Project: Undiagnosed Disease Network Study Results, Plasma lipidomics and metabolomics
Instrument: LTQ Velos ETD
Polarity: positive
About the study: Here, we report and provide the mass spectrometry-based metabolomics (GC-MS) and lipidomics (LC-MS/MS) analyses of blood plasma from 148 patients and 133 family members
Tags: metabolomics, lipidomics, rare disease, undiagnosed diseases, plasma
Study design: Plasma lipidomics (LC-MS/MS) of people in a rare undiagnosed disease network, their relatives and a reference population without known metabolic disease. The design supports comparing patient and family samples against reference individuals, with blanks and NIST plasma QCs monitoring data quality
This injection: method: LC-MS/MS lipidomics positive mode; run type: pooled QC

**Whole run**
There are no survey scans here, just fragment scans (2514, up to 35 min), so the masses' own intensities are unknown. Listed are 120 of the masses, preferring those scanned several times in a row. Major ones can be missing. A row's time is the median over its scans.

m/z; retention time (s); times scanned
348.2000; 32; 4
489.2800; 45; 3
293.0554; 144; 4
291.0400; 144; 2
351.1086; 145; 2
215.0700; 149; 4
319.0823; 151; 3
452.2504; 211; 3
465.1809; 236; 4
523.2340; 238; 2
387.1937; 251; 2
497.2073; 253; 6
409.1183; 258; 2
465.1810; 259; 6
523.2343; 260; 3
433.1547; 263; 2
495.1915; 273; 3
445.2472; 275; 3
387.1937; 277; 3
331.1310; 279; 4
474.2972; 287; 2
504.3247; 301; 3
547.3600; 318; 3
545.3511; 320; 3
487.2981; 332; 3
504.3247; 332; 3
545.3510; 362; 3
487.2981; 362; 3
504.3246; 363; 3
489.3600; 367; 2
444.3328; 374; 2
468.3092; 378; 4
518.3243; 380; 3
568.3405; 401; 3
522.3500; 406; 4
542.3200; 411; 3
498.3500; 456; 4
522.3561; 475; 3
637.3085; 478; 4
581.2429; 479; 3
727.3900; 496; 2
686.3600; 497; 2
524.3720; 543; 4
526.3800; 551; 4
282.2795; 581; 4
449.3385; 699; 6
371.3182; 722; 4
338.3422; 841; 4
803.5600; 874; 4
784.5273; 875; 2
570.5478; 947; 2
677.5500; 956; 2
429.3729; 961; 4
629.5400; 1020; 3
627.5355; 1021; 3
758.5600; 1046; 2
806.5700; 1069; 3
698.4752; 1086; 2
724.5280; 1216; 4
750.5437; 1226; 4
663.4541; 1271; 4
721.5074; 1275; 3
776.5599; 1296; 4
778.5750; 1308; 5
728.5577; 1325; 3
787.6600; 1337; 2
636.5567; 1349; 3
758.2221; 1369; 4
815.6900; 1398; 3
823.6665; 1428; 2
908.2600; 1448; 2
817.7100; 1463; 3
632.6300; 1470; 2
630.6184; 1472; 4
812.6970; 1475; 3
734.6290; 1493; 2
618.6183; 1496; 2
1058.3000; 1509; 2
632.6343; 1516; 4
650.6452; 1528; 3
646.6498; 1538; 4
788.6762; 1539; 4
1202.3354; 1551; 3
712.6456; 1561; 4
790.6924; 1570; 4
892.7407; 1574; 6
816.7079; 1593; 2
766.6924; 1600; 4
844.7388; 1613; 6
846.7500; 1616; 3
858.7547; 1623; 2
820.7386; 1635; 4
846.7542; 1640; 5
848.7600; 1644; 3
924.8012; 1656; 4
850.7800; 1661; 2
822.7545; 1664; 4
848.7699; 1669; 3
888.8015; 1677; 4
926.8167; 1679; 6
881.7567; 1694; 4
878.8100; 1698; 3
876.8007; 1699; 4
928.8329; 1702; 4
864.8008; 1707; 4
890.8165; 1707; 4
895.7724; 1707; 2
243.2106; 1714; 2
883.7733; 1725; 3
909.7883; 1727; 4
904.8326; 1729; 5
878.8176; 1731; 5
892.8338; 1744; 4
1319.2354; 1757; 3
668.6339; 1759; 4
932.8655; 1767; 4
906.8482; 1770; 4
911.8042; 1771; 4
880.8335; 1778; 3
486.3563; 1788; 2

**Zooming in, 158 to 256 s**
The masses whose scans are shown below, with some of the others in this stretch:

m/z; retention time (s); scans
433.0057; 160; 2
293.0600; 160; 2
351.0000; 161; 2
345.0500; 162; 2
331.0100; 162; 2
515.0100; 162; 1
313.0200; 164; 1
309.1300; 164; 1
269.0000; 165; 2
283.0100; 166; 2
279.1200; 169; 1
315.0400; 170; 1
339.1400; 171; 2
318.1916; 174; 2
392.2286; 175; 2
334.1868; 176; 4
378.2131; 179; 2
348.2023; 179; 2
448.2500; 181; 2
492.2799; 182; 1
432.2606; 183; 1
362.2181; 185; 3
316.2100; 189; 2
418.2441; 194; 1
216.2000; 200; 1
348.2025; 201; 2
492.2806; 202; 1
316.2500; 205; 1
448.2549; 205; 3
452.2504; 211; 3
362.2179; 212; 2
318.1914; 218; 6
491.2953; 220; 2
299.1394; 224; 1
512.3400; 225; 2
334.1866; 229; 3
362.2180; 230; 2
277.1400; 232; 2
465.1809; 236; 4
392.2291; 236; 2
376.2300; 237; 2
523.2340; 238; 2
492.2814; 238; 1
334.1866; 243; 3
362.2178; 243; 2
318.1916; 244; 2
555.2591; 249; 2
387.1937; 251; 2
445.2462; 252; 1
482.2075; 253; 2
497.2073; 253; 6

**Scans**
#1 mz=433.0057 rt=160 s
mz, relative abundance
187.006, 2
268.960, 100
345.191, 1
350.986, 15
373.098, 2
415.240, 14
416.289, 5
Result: Likely inorganic or metal-containing ion. (p = 0.80)

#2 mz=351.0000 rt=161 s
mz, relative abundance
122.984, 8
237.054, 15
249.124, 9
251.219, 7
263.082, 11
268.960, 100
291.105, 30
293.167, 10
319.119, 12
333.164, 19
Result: Probably not a sample metabolite as such: salt cluster ion, C8H12O8Na5+. A better scan would help confirm this. (p = 0.86)

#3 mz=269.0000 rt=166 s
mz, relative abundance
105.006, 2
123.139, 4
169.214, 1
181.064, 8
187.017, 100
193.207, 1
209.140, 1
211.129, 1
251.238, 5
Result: Ion formula probably C10H7Cl2N4O+. A better scan would help confirm this. Much of the strong signal is not assigned to this ion.

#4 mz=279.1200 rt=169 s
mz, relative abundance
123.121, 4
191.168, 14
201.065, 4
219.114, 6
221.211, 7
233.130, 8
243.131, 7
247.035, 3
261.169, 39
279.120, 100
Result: Ion formula probably C13H20NaO5+. A better scan would help confirm this.

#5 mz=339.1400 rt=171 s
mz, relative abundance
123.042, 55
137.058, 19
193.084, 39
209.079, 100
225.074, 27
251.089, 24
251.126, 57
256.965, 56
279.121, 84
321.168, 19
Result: Formula: undetermined. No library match.

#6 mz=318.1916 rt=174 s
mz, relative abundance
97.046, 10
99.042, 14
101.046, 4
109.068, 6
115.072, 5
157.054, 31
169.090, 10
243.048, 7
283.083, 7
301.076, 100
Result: The ion is C15H28NO6+. A better scan would help confirm this. Much of the strong signal is not assigned to this ion.

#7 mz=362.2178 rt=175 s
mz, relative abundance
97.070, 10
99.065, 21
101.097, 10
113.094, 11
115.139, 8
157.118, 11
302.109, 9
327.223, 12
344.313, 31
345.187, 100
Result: By mass alone: 101.097 C6H13O+. Formula: undetermined. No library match.

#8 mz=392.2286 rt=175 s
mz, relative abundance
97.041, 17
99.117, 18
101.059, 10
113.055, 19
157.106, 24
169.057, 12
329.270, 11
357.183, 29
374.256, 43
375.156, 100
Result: By mass alone: 99.117 C7H15+, 97.041 C4H5N2O+. Formula: undetermined. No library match.

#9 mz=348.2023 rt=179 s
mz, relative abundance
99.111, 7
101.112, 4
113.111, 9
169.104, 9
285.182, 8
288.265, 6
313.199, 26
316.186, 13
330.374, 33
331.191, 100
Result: Ion formula probably C16H30NO7+. A better scan would help confirm this.

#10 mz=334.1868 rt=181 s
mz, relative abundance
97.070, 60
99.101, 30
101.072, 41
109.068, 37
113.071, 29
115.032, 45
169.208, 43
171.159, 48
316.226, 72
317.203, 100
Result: Ion formula probably C15H28NO7+. A better scan would help confirm this. Much of the strong signal is not assigned to this ion.

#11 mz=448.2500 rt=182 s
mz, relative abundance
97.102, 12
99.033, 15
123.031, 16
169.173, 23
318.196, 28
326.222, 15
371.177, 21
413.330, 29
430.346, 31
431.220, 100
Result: By mass alone: 97.102 C7H13+. Formula: undetermined. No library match.

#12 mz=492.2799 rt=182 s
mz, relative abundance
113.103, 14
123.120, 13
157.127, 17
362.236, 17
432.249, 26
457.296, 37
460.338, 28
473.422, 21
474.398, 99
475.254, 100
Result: The ion is C23H42NO10+. A better scan would help confirm this.

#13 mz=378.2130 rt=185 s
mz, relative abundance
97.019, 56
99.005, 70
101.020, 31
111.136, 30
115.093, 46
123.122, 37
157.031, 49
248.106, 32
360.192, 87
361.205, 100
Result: Ion formula probably C17H32NO8+. A better scan would help confirm this. Much of the strong signal is not assigned to this ion.

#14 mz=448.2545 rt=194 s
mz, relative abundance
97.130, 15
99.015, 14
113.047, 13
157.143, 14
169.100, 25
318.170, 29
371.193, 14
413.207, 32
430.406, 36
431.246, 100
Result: Ion formula probably C21H38NO9+. A better scan would help confirm this.

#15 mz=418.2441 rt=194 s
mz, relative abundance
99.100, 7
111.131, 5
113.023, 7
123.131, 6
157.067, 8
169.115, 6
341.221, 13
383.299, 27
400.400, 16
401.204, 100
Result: The ion is C20H36NO8+. A better scan would help confirm this.

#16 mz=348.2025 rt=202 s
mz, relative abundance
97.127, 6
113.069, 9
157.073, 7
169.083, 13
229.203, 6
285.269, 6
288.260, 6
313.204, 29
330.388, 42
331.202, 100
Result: Ion formula probably C16H30NO7+. A better scan would help confirm this.

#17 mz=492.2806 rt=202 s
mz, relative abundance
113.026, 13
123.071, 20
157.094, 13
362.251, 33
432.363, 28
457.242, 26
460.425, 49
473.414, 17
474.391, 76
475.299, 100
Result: The ion is C23H42NO10+. A better scan would help confirm this.

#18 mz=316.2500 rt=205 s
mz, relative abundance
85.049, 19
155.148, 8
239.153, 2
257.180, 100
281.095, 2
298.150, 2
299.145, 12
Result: Ion formula probably C17H34NO4+. A better scan would help confirm this.

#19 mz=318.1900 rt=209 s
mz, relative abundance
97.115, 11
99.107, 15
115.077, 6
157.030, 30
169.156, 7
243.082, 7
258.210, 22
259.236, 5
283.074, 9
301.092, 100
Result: The ion is C15H28NO6+. A better scan would help confirm this.

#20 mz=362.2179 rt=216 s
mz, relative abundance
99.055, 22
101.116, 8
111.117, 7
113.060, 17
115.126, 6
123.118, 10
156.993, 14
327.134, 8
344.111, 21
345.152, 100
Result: The ion is C17H32NO7+. A better scan would help confirm this. Much of the strong signal is not assigned to this ion.

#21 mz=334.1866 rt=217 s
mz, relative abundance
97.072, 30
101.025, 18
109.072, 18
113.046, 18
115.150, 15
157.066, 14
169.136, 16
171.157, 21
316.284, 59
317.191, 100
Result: The ion is C15H28NO7+. A better scan would help confirm this.

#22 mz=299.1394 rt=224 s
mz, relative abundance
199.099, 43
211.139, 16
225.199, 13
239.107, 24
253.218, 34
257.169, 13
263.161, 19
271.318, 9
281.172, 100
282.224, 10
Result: Ion formula probably C17H19N2O3+.

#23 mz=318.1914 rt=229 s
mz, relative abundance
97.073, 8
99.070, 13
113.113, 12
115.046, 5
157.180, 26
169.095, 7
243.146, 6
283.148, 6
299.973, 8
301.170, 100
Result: Ion formula probably C15H28NO6+. A better scan would help confirm this. Much of the strong signal is not assigned to this ion.

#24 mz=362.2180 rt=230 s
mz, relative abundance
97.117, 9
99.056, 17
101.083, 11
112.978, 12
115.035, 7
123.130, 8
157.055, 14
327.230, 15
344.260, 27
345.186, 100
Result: The ion is C17H32NO7+. A better scan would help confirm this. Much of the strong signal is not assigned to this ion.

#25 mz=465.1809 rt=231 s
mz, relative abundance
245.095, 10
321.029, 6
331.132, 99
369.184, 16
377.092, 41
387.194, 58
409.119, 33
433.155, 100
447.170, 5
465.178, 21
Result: Precursor loses CH4O to 433.155, C4H8 to 409.119. Candidate ion formulas, none certain: C20H35O8P2+ 0.38. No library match.

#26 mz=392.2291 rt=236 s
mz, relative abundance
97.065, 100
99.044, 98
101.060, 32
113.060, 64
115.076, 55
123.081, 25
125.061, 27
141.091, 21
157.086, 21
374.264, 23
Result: Ion formula probably C18H34NO8+. (p = 0.64).
Peak assignments:
- 97.065: C6H9O+
- 99.044: C5H7O2+
- 101.060: C5H9O2+
- 113.060: C6H9O2+
- 115.076: C6H11O2+
- 123.081: C8H11O+
- 125.061: C7H9O2+
- 141.091: C8H13O2+
- 157.086: C8H13O3+

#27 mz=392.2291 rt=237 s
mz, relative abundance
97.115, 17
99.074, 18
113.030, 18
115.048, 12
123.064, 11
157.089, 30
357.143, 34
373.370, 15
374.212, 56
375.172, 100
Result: Ion formula probably C18H34NO8+. A better scan would help confirm this.

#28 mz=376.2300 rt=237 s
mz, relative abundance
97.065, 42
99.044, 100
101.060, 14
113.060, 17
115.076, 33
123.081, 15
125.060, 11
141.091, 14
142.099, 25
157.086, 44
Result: Candidate ion formulas, none certain: C16H35NNaO7+ 0.76. If right, neutral C16H35NO7, [M+Na]+. If C16H35NNaO7+: peaks explained: 157.086 C8H13O3+, 141.091 C8H13O2+, 125.060 C7H9O2+, 123.081 C8H11O+, 115.076 C6H11O2+, 113.060 C6H9O2+, 101.060 C5H9O2+, 99.044 C5H7O2+, 97.065 C6H9O+. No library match.

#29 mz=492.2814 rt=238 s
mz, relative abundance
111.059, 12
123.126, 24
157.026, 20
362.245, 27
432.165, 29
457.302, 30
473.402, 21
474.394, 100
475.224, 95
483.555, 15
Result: Ion formula probably C23H42NO10+. A better scan would help confirm this.

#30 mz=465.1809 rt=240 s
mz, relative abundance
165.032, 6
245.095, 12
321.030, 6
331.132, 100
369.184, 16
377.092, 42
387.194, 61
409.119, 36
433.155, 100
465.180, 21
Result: Precursor loses CH4O to 433.155, C4H8 to 409.119. Candidate ion formulas, none certain: C20H35O8P2+ 0.47. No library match.

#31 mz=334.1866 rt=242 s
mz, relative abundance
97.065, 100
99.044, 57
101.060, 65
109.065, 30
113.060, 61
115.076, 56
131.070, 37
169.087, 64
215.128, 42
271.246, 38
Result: C15H28NO7+; most likely C15H24O7 as [M+NH4]+. No structure assigned. A better scan would help confirm this. (p = 0.75).
Peak assignments:
- 97.065: C6H9O+
- 99.044: C5H7O2+
- 101.060: C5H9O2+
- 109.065: C7H9O+
- 113.060: C6H9O2+
- 115.076: C6H11O2+
- 131.070: C6H11O3+
- 169.087: C9H13O3+
- 215.128: C11H19O4+

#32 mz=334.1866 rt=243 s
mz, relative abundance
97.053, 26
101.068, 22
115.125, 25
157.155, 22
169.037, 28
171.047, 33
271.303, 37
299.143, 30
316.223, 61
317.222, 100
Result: The ion is C15H28NO7+. A better scan would help confirm this. Much of the strong signal is not assigned to this ion.

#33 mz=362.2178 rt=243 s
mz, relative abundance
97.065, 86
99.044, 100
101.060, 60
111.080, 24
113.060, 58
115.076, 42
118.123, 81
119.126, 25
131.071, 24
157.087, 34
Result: The ion is C17H32NO7+. A better scan would help confirm this. (p = 0.95).
Peak assignments:
- 97.065: C6H9O+
- 99.044: C5H7O2+
- 101.060: C5H9O2+
- 111.080: C7H11O+
- 113.060: C6H9O2+
- 115.076: C6H11O2+
- 131.071: C6H11O3+
- 157.087: C8H13O3+

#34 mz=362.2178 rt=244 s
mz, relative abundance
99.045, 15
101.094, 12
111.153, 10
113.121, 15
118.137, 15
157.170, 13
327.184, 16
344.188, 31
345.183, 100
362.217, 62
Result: The ion is C17H32NO7+. A better scan would help confirm this.

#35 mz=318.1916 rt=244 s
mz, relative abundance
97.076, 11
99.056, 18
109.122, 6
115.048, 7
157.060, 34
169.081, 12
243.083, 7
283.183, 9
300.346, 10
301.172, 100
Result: The ion is C15H28NO6+. A better scan would help confirm this. Much of the strong signal is not assigned to this ion.

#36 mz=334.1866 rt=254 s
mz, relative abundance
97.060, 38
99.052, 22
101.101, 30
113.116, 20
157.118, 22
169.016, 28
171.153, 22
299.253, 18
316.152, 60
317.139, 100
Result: The ion is C15H28NO7+. A better scan would help confirm this.

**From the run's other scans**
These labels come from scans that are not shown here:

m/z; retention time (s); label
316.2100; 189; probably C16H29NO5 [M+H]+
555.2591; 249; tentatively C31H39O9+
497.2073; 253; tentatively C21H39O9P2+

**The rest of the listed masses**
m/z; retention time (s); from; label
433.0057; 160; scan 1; probably an inorganic or metal-containing ion
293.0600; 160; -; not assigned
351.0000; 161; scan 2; probably a salt cluster ion
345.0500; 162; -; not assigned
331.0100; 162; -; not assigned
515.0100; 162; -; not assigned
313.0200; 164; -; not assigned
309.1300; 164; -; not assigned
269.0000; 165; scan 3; tentatively C10H7Cl2N4O+ (the spectrum may be mixed)
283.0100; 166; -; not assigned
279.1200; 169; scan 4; tentatively C13H20NaO5+
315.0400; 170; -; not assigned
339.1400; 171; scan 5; not assigned
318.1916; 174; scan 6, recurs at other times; probably C15H28NO6+ (the spectrum may be mixed) (perhaps background, or a peak's tail)
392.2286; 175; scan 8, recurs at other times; not assigned (perhaps background, or a peak's tail)
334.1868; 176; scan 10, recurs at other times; tentatively C15H28NO7+ (the spectrum may be mixed) (perhaps background, or a peak's tail)
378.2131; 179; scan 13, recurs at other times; tentatively C17H32NO8+ (the spectrum may be mixed) (perhaps background, or a peak's tail)
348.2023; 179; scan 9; tentatively C16H30NO7+
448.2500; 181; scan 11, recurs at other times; not assigned (perhaps background, or a peak's tail)
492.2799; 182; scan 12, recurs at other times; probably C23H42NO10+ (perhaps background, or a peak's tail)
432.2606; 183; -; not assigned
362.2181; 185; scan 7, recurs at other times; not assigned (perhaps background, or a peak's tail)
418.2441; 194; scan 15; probably C20H36NO8+
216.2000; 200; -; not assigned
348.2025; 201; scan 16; tentatively C16H30NO7+
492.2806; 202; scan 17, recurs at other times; probably C23H42NO10+ (perhaps background, or a peak's tail)
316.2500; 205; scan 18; tentatively C17H34NO4+
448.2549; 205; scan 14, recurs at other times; tentatively C21H38NO9+ (perhaps background, or a peak's tail)
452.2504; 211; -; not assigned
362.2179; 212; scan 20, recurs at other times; probably C17H32NO7+ (the spectrum may be mixed) (perhaps background, or a peak's tail)
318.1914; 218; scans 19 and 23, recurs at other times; probably C15H28NO6+ (perhaps background, or a peak's tail)
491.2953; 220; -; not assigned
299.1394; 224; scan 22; tentatively C17H19N2O3+
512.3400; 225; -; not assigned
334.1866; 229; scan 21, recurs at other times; probably C15H28NO7+ (perhaps background, or a peak's tail)
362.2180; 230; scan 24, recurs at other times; probably C17H32NO7+ (the spectrum may be mixed) (perhaps background, or a peak's tail)
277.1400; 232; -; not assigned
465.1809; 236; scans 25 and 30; not assigned
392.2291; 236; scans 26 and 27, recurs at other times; tentatively C18H34NO8+ (perhaps background, or a peak's tail)
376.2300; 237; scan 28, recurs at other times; not assigned (perhaps background, or a peak's tail)
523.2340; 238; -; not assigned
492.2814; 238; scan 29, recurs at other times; tentatively C23H42NO10+ (perhaps background, or a peak's tail)
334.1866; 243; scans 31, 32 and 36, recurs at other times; probably C15H24O7 [M+NH4]+ (perhaps background, or a peak's tail)
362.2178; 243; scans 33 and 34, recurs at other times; probably C17H32NO7+ (perhaps background, or a peak's tail)
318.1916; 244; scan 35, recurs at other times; probably C15H28NO6+ (the spectrum may be mixed) (perhaps background, or a peak's tail)
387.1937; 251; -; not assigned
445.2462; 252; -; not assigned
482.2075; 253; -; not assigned